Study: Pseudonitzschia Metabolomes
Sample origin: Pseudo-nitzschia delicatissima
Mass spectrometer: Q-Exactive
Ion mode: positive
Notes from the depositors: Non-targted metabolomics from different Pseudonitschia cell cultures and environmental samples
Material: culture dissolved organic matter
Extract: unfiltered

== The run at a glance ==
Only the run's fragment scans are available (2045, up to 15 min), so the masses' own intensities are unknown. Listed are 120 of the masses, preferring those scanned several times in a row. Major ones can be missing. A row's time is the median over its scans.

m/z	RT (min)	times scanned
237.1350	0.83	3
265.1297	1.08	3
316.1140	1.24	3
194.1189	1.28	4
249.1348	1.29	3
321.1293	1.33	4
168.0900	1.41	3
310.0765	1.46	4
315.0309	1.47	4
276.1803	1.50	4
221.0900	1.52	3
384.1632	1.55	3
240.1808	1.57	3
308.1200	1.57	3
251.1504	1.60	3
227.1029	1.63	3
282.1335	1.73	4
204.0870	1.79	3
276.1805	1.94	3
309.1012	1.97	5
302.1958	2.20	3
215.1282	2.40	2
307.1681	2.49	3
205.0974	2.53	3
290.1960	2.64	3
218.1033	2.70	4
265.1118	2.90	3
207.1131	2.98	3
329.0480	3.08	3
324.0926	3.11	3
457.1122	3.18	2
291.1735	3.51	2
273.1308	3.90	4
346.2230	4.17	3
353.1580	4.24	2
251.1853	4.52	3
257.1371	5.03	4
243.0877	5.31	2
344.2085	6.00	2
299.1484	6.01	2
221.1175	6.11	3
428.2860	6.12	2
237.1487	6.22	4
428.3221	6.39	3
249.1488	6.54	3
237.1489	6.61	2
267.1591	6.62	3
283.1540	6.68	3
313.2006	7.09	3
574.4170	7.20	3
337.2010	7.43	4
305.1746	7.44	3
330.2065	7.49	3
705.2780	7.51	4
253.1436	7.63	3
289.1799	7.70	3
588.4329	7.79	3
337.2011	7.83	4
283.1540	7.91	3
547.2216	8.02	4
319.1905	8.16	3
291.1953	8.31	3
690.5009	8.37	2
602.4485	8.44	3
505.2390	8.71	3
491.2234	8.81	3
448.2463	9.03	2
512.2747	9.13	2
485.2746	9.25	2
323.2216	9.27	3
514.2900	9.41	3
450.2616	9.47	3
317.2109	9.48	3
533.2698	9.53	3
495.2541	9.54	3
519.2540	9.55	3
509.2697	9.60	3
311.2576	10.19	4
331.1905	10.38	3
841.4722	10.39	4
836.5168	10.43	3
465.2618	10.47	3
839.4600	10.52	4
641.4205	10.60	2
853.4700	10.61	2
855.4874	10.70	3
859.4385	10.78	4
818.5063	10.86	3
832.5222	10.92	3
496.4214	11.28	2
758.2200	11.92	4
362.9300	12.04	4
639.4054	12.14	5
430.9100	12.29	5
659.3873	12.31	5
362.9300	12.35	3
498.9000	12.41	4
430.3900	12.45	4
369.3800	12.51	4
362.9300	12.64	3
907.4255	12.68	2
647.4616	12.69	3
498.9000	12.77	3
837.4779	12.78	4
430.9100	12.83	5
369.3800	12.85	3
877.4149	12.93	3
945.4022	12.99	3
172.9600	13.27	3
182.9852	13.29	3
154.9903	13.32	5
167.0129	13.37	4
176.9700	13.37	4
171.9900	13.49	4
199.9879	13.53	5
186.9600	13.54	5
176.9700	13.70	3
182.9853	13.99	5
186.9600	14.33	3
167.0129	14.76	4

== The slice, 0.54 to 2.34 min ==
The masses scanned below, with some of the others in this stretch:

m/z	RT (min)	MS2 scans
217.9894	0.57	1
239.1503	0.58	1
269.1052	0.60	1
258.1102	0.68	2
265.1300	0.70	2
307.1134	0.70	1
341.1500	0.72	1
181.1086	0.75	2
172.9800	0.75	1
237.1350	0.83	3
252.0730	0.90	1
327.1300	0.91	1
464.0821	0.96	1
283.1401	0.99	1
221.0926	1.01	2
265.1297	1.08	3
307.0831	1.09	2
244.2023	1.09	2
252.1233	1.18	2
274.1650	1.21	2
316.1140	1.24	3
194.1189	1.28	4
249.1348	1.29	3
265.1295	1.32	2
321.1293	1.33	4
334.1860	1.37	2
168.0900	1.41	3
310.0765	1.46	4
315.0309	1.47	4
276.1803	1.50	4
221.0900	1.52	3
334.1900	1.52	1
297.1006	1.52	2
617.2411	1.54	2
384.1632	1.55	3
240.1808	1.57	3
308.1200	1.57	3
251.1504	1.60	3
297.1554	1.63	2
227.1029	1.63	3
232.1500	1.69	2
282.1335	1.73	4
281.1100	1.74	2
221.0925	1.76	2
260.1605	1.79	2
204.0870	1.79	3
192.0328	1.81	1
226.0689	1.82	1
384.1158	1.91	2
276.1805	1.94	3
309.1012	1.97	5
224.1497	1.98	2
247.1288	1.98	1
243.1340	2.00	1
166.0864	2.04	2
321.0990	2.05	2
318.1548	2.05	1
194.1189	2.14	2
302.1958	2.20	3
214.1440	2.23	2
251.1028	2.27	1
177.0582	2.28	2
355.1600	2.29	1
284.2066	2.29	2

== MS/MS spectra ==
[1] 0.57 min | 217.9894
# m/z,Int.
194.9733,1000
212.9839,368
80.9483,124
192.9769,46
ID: Reads as inorganic or metal-containing ion. (p = 0.80)

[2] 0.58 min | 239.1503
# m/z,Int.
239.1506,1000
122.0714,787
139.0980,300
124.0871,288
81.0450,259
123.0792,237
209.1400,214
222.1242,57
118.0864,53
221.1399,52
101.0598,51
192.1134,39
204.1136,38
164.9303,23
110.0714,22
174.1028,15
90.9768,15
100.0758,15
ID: Composition C11H19N4O2+; not identified further. (p = 0.99). Likely class: Diazines.
Fragment ions:
- 239.1506: C11H19N4O2+ (precursor)
- 222.1242: C11H16N3O2+ (loss of NH3)
- 209.1400: C10H17N4O+ (loss of CH2O)
- 204.1136: C11H14N3O+ (loss of H2O + NH3)
- 192.1134: C10H14N3O+ (loss of CH5NO)
- 139.0980: C6H11N4+
- 124.0871: C6H10N3+
- 123.0792: C6H9N3+•
- 122.0714: C6H8N3+
- 118.0864: C5H12NO2+
- 101.0598: C5H9O2+
- 81.0450: C4H5N2+

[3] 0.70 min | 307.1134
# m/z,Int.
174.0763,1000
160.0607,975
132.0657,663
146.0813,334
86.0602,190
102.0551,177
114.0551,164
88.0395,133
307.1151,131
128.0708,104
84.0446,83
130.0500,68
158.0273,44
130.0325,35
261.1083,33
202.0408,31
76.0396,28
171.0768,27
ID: Ion C11H19N2O8+, likely [M+H]+ of C11H18N2O8; structure open. (p = 0.99). Likely class: Carboxylic acids and derivatives.
Structure candidates for C11H18N2O8 [M+H]+, most likely first:
- 0.14 CC(C(=O)O)N(CCN(CC(=O)O)CC(=O)O)CC(=O)O
- 0.04 COC(=O)CN(CCN(CC(=O)O)CC(=O)O)CC(=O)O (in silico)
- 0.03 CC(CN(CC(=O)O)CC(=O)O)N(CC(=O)O)CC(=O)O
- 0.79 other
Fragment ions:
- 307.1151: C11H19N2O8+ (precursor)
- 174.0763: C7H12NO4+
- 160.0607: C6H10NO4+
- 146.0813: C6H12NO3+
- 132.0657: C5H10NO3+
- 130.0500: C5H8NO3+
- 128.0708: C6H10NO2+
- 114.0551: C5H8NO2+
- 102.0551: C4H8NO2+
- 88.0395: C3H6NO2+
- 86.0602: C4H8NO+
- 84.0446: C4H6NO+

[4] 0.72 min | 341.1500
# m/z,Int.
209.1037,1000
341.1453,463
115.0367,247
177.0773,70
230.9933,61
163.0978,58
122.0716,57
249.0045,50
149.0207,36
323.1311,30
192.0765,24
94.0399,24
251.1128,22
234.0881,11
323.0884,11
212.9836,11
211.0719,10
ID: Fragments with one fitting formula: 163.0978 C8H11N4+, 122.0716 C6H8N3+.

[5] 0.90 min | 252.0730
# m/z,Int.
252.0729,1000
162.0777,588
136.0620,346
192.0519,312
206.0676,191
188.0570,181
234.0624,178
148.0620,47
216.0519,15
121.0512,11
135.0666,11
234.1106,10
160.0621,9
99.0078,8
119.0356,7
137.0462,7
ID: Composition C9H10N5O4+; not identified further. (p = 1.00).
Fragment ions:
- 252.0729: C9H10N5O4+ (precursor)
- 234.0624: C9H8N5O3+ (loss of H2O)
- 206.0676: C8H8N5O2+ (loss of CH2O2)
- 192.0519: C7H6N5O2+ (loss of C2H4O2)
- 188.0570: C8H6N5O+ (loss of CH2O2 + H2O)
- 162.0777: C7H8N5+ (loss of C2H2O4)
- 148.0620: C6H6N5+
- 136.0620: C5H6N5+

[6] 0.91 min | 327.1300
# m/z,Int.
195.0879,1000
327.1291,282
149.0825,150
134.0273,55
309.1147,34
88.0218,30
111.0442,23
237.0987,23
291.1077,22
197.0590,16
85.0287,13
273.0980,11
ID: Tentative composition C13H19N4O6+. (p = 0.73).
Fragment ions:
- 327.1291: C13H19N4O6+ (precursor)
- 195.0879: C8H11N4O2+
- 149.0825: C7H9N4+

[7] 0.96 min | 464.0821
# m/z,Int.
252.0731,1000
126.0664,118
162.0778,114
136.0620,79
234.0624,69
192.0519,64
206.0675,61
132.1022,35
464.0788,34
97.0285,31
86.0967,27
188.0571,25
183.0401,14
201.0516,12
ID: [M+H]+ of 2-[[9-[(2S,3S,4R,5R)-3,4-dihydroxy-5-(phosphonooxymethyl)oxolan-2-yl]purin-6-yl]amino]butanedioic acid (C14H18N5O11P); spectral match. P(=O)(O)(O)OCC1OC(n2cnc3c(NC(CC(=O)O)C(=O)O)ncnc32)C(O)C1O. Belongs to Nucleosides, nucleotides, and analogues > Purine nucleotides.
Fragment ions:
- 464.0788: C14H19N5O11P+ (precursor)
- 252.0731: C9H10N5O4+ (*n1cnc2c(NC(CC(=O)O)C(=O)O)ncnc21)
- 234.0624: C9H8N5O3+
- 206.0675: C8H8N5O2+
- 192.0519: C7H6N5O2+
- 188.0571: C8H6N5O+
- 162.0778: C7H8N5+
- 136.0620: C5H6N5+ protonated adenine
- 97.0285: C5H5O2+

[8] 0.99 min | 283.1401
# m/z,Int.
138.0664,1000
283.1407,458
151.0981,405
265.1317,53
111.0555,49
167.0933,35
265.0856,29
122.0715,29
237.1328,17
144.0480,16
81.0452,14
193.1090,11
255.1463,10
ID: Tentative composition C12H19N4O4+. (p = 0.71).
Fragment ions:
- 283.1407: C12H19N4O4+ (precursor)
- 151.0981: C7H11N4+
- 138.0664: C6H8N3O+
- 111.0555: C5H7N2O+

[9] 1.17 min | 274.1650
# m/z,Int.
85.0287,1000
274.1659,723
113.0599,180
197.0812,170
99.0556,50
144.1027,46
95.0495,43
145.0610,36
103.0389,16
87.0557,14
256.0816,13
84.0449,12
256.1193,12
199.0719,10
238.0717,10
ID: Lipid: CAR 6:1;O (C13H23NO5, [M+H]+).
Fragment ions:
- 274.1659: C13H24NO5+ (precursor)
- 197.0812: C10H13O4+
- 144.1027: C7H14NO2+
- 113.0599: C6H9O2+
- 95.0495: C6H7O+
- 85.0287: C4H5O2+

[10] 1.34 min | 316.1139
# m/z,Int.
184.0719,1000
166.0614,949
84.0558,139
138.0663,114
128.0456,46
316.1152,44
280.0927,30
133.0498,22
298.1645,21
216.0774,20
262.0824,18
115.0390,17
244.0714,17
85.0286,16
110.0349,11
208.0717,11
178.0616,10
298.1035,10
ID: Level 4: C12H17N3O7 | [M+H]+.
Fragment ions:
- 316.1152: C12H18N3O7+ (precursor)
- 184.0719: C7H10N3O3+
- 166.0614: C7H8N3O2+
- 138.0663: C6H8N3O+
- 128.0456: C4H6N3O2+
- 84.0558: C3H6N3+

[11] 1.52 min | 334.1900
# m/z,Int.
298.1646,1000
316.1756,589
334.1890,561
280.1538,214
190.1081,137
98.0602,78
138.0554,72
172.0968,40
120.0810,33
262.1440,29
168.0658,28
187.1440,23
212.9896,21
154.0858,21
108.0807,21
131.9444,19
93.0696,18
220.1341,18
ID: Fragments with one fitting formula: 98.0602 C5H8NO+.

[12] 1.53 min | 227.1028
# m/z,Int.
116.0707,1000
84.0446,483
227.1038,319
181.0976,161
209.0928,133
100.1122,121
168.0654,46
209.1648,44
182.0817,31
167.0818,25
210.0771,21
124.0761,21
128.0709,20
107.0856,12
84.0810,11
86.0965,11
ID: Formula C10H14N2O4, ion [M+H]+. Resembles PyroGlu-Pro (O=C1CCC(C(=O)N2CCCC2C(=O)O)N1) but not peak for peak; possibly an isomer. Compound class: Organic acids and derivatives / Carboxylic acids and derivatives.
Fragment ions:
- 227.1038: C10H15N2O4+ (precursor)
- 210.0771: C10H12NO4+ (loss of NH3)
- 209.0928: C10H13N2O3+ (loss of H2O)
- 182.0817: C9H12NO3+ (loss of CH3NO)
- 181.0976: C9H13N2O2+ (loss of CH2O2)
- 167.0818: C8H11N2O2+ (loss of C2H4O2)
- 116.0707: C5H10NO2+
- 86.0965: C5H12N+
- 84.0810: C5H10N+
- 84.0446: C4H6NO+

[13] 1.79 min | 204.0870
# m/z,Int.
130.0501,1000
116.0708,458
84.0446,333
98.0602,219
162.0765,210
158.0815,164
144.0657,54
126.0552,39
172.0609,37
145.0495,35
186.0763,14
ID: Ion C8H14NO5+, likely [M+H]+ of C8H13NO5; structure open. (p = 0.99).
Fragment ions:
- 162.0765: C6H12NO4+ (loss of C2H2O)
- 158.0815: C7H12NO3+ (loss of CH2O2)
- 144.0657: C6H10NO3+ (loss of C2H4O2)
- 130.0501: C5H8NO3+ (loss of C3H6O2)
- 116.0708: C5H10NO2+ (loss of C3H4O3)
- 98.0602: C5H8NO+
- 84.0446: C4H6NO+

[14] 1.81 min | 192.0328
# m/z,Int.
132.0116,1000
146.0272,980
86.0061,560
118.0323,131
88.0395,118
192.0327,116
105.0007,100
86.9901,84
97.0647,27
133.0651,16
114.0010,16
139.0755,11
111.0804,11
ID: Ion C6H10NO4S+, likely [M+H]+ of C6H9NO4S; structure open. (p = 0.99).
Fragment ions:
- 192.0327: C6H10NO4S+ (precursor)
- 146.0272: C5H8NO2S+ (loss of CH2O2)
- 132.0116: C4H6NO2S+ (loss of C2H4O2)
- 118.0323: C4H8NOS+ (loss of C2H2O3)
- 105.0007: C3H5O2S+ (loss of C3H5NO2)
- 88.0395: C3H6NO2+
- 86.9901: C3H3OS+
- 86.0061: C3H4NS+

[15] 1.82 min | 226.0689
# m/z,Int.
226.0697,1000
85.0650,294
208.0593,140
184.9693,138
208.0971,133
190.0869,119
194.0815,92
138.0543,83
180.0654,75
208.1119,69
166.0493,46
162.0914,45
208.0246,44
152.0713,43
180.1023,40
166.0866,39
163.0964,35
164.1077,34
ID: Elutes with scan 13, and together they fit one molecule, C8H13NO5, as [M+H]+ there and [M+Na]+ here. The ion is then C8H13NNaO5+.

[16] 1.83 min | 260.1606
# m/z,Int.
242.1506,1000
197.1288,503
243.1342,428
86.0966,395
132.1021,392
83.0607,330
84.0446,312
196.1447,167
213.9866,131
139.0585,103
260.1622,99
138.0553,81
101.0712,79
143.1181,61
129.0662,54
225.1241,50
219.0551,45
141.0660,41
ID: Ion C11H22N3O4+, likely [M+H]+ of C11H21N3O4; structure open. (p = 0.97). Likely class: Carboxylic acids and derivatives.
Structure candidates for C11H21N3O4 [M+H]+, most likely first:
- 0.10 Gln-Ile, CCC(C)C(NC(=O)C(N)CCC(N)=O)C(=O)O
- 0.06 Gln-Leu, CC(C)CC(NC(=O)C(N)CCC(N)=O)C(=O)O
- 0.84 other
Fragment ions:
- 260.1622: C11H22N3O4+ (precursor)
- 243.1342: C11H19N2O4+ (loss of NH3)
- 242.1506: C11H20N3O3+ (loss of H2O)
- 225.1241: C11H17N2O3+ (loss of H2O + NH3)
- 197.1288: C10H17N2O2+ (loss of CH5NO2)
- 196.1447: C10H18N3O+ (loss of CH2O2 + H2O)
- 143.1181: C7H15N2O+
- 141.0660: C6H9N2O2+
- 138.0553: C7H8NO2+
- 132.1021: C6H14NO2+
- 129.0662: C5H9N2O2+
- 101.0712: C4H9N2O+
- 86.0966: C5H12N+
- 84.0446: C4H6NO+
- 83.0607: C4H7N2+

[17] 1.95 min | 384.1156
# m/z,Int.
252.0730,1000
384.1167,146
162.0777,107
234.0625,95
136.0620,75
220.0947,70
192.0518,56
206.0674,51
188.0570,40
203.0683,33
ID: S-N6-succinyladenosine, C14H17N5O8, [M+H]+, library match (level 2). SMILES O=C(O)CC(Nc1ncnc2c1ncn2C1OC(CO)C(O)C1O)C(=O)O. Class: Nucleosides, nucleotides, and analogues > Purine nucleosides.
Fragment ions:
- 384.1167: C14H18N5O8+ (precursor)
- 252.0730: C9H10N5O4+ (*n1cnc2c(NC(CC(=O)O)C(=O)O)ncnc21)
- 234.0625: C9H8N5O3+
- 206.0674: C8H8N5O2+
- 192.0518: C7H6N5O2+
- 188.0570: C8H6N5O+
- 162.0777: C7H8N5+
- 136.0620: C5H6N5+ protonated adenine

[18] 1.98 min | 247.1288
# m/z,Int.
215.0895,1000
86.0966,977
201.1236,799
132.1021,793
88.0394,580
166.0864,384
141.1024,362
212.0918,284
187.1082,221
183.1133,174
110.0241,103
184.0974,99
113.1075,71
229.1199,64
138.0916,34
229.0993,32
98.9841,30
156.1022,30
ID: Ion C10H19N2O5+, likely [M+H]+ of C10H18N2O5; structure open. (p = 1.00). Likely class: Carboxylic acids and derivatives.
Structure candidates for C10H18N2O5 [M+H]+, most likely first:
- 0.16 Asp-Ile, CCC(C)C(NC(=O)C(N)CC(=O)O)C(=O)O
- 0.10 aspartylleucine, CC(C)CC(NC(=O)C(N)CC(=O)O)C(=O)O
- 0.74 other
Fragment ions:
- 212.0918: C10H14NO4+ (loss of H2O + NH3)
- 201.1236: C9H17N2O3+ (loss of CH2O2)
- 187.1082: C8H15N2O3+ (loss of C2H4O2)
- 184.0974: C9H14NO3+ (loss of CH5NO2)
- 183.1133: C9H15N2O2+ (loss of CH2O2 + H2O)
- 166.0864: C9H12NO2+
- 141.1024: C7H13N2O+
- 132.1021: C6H14NO2+
- 113.1075: C6H13N2+
- 110.0241: C5H4NO2+
- 88.0394: C3H6NO2+
- 86.0966: C5H12N+

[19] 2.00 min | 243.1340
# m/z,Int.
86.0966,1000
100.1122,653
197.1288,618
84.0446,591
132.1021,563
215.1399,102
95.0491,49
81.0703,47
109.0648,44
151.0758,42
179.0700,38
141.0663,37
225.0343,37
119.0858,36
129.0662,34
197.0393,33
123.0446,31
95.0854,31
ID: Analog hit: Pyroglutamylvaline | CC(C)C(NC(=O)C1CCC(=O)N1)C(=O)O | [M+H]+ | delta +14.0157 | +CH2. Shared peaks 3, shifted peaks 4. Formula C11H18N2O4, [M+H]+. The link is tentative.
Fragment ions:
- 197.1288: C10H17N2O2+ (loss of CH2O2)
- 132.1021: C6H14NO2+
- 129.0662: C5H9N2O2+
- 119.0858: C9H11+
- 100.1122: C6H14N+
- 86.0966: C5H12N+
- 84.0446: C4H6NO+

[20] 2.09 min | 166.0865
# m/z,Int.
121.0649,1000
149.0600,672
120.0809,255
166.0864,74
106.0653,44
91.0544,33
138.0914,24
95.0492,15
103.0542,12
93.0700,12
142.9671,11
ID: Ion C9H12NO2+, likely [M+H]+ of C9H11NO2; structure open. (p = 0.99).
Fragment ions:
- 166.0864: C9H12NO2+ (precursor)
- 149.0600: C9H9O2+ (loss of NH3)
- 121.0649: C8H9O+ (loss of CH3NO)
- 120.0809: C8H10N+ (loss of CH2O2)
- 106.0653: C7H8N+ (loss of C2H4O2)

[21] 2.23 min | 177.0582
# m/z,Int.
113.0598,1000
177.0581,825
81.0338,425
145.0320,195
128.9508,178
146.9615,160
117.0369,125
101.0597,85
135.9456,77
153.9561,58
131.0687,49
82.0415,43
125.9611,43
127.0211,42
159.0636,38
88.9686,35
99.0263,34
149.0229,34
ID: Candidate ion formulas, none certain: C7H13O3S+ 0.51. If C7H13O3S+: fragments: 145.0320 C6H9O2S+, 127.0211 C6H7OS+, 117.0369 C5H9OS+, 113.0598 C6H9O2+, 101.0597 C5H9O2+, 81.0338 C5H5O+. Precursor loses CH4O to 145.0320, C2H4O2 to 117.0369.

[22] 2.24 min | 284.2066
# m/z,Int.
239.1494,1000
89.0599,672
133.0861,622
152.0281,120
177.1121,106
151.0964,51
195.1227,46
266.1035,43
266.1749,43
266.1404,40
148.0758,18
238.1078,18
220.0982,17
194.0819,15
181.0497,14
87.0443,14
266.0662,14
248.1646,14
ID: Tentatively 3,6,9,12,15-Pentaoxaheptadecan-1-ol, CCOCCOCCOCCOCCOCCO (C12H26O6, [M+NH4]+). (p = 0.53). Likely class: Organooxygen compounds.
Structure candidates for C12H26O6 [M+NH4]+, most likely first:
- 0.53 3,6,9,12,15-Pentaoxaheptadecan-1-ol, CCOCCOCCOCCOCCOCCO
- 0.47 other
Fragment ions:
- 239.1494: C10H23O6+ (loss of C2H7N)
- 195.1227: C8H19O5+ (loss of C4H11NO)
- 151.0964: C6H15O4+
- 133.0861: C6H13O3+
- 89.0599: C4H9O2+

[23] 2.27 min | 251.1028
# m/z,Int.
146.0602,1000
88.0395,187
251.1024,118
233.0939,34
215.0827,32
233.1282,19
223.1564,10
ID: Ion C12H15N2O4+, likely [M+H]+ of C12H14N2O4; structure open. (p = 0.80).
Structure candidates for C12H14N2O4 [M+H]+, most likely first:
- 0.10 COC(=O)C(N)CC1(O)C(=O)Nc2ccccc21 (in silico)
- 0.90 other
Fragment ions:
- 251.1024: C12H15N2O4+ (precursor)
- 146.0602: C9H8NO+
- 88.0395: C3H6NO2+

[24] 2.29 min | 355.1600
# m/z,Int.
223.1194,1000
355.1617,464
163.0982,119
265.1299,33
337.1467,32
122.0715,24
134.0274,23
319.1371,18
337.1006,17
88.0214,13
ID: Tentative composition C15H23N4O6+. (p = 0.61).
Fragment ions:
- 355.1617: C15H23N4O6+ (precursor)
- 223.1194: C10H15N4O2+
- 163.0982: C8H11N4+

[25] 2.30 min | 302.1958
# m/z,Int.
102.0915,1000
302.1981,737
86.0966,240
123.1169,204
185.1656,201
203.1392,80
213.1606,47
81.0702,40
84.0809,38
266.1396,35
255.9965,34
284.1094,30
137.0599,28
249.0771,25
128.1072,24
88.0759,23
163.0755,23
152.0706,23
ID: Tentative composition C15H28NO5+. (p = 0.74).
Structure candidates for C15H27NO5 [M+H]+, most likely first:
- 0.17 CC1(C)CC(OC(=O)CCC(=O)O)CC(C)(C)N1CCO
- 0.05 CCON1C(C)(C)CC(OC(=O)CCC(=O)O)CC1(C)C
- 0.78 other
Fragment ions:
- 302.1981: C15H28NO5+ (precursor)
- 123.1169: C9H15+
- 102.0915: C5H12NO+
- 86.0966: C5H12N+
- 81.0702: C6H9+

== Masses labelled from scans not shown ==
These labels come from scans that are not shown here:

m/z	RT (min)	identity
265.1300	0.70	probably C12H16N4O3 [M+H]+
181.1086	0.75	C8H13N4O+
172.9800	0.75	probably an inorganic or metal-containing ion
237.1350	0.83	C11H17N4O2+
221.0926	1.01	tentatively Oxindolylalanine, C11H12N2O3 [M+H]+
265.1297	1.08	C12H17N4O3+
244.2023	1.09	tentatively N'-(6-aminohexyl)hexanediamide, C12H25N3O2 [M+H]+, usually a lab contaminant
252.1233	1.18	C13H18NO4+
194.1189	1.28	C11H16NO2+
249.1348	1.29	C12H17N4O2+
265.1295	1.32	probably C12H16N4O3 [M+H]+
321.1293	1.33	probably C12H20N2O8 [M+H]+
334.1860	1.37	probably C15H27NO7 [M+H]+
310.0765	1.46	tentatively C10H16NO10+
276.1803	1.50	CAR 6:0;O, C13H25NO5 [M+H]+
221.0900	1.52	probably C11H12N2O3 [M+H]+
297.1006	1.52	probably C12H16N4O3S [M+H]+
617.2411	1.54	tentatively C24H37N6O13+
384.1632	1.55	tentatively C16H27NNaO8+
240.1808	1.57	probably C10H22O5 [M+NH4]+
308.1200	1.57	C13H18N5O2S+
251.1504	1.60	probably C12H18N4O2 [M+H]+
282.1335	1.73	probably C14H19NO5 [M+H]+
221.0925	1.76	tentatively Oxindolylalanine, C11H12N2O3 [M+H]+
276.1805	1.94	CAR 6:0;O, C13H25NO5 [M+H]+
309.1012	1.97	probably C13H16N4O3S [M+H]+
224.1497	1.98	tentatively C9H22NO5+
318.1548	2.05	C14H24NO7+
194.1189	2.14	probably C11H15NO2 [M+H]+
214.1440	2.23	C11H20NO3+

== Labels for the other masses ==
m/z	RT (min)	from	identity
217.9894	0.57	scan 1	probably an inorganic or metal-containing ion
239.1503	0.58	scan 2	C11H19N4O2+
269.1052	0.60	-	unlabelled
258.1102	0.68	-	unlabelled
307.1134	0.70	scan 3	probably C11H18N2O8 [M+H]+
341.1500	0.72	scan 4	unlabelled
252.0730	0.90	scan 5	C9H10N5O4+
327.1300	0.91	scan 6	tentatively C13H19N4O6+
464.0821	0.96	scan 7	putatively 2-[[9-[(2S,3S,4R,5R)-3,4-dihydroxy-5-(phosphonooxymethyl)oxolan-2-yl]purin-6-yl]amino]butanedioic acid, C14H18N5O11P [M+H]+
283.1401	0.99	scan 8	tentatively C12H19N4O4+
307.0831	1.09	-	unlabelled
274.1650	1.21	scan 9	CAR 6:1;O, C13H23NO5 [M+H]+
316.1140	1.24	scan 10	probably C12H17N3O7 [M+H]+
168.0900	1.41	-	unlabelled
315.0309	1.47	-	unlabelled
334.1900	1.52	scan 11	unlabelled
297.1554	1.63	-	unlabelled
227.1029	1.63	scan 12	tentatively PyroGlu-Pro or an isomer, C10H14N2O4 [M+H]+
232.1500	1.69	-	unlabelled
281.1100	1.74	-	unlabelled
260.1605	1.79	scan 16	probably C11H21N3O4 [M+H]+
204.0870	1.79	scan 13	probably C8H13NO5 [M+H]+
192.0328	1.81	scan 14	probably C6H9NO4S [M+H]+
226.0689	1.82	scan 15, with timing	probably [M+Na]+ of the molecule that gives 204.0870 (C8H13NO5)
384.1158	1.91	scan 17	putatively S-N6-succinyladenosine, C14H17N5O8 [M+H]+
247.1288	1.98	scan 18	probably C10H18N2O5 [M+H]+
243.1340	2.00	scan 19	probably C11H18N2O4 [M+H]+
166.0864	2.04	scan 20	probably C9H11NO2 [M+H]+
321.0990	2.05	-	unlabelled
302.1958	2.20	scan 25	tentatively C15H28NO5+
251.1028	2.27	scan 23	probably C12H14N2O4 [M+H]+
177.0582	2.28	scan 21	unlabelled
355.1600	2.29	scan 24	tentatively C15H23N4O6+
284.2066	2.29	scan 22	tentatively 3,6,9,12,15-Pentaoxaheptadecan-1-ol, C12H26O6 [M+NH4]+, usually a lab contaminant

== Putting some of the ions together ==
- At 1.79 min, 2 masses probably come from one molecule, C8H13NO5: 204.0870 [M+H]+ and 226.0689 [M+Na]+.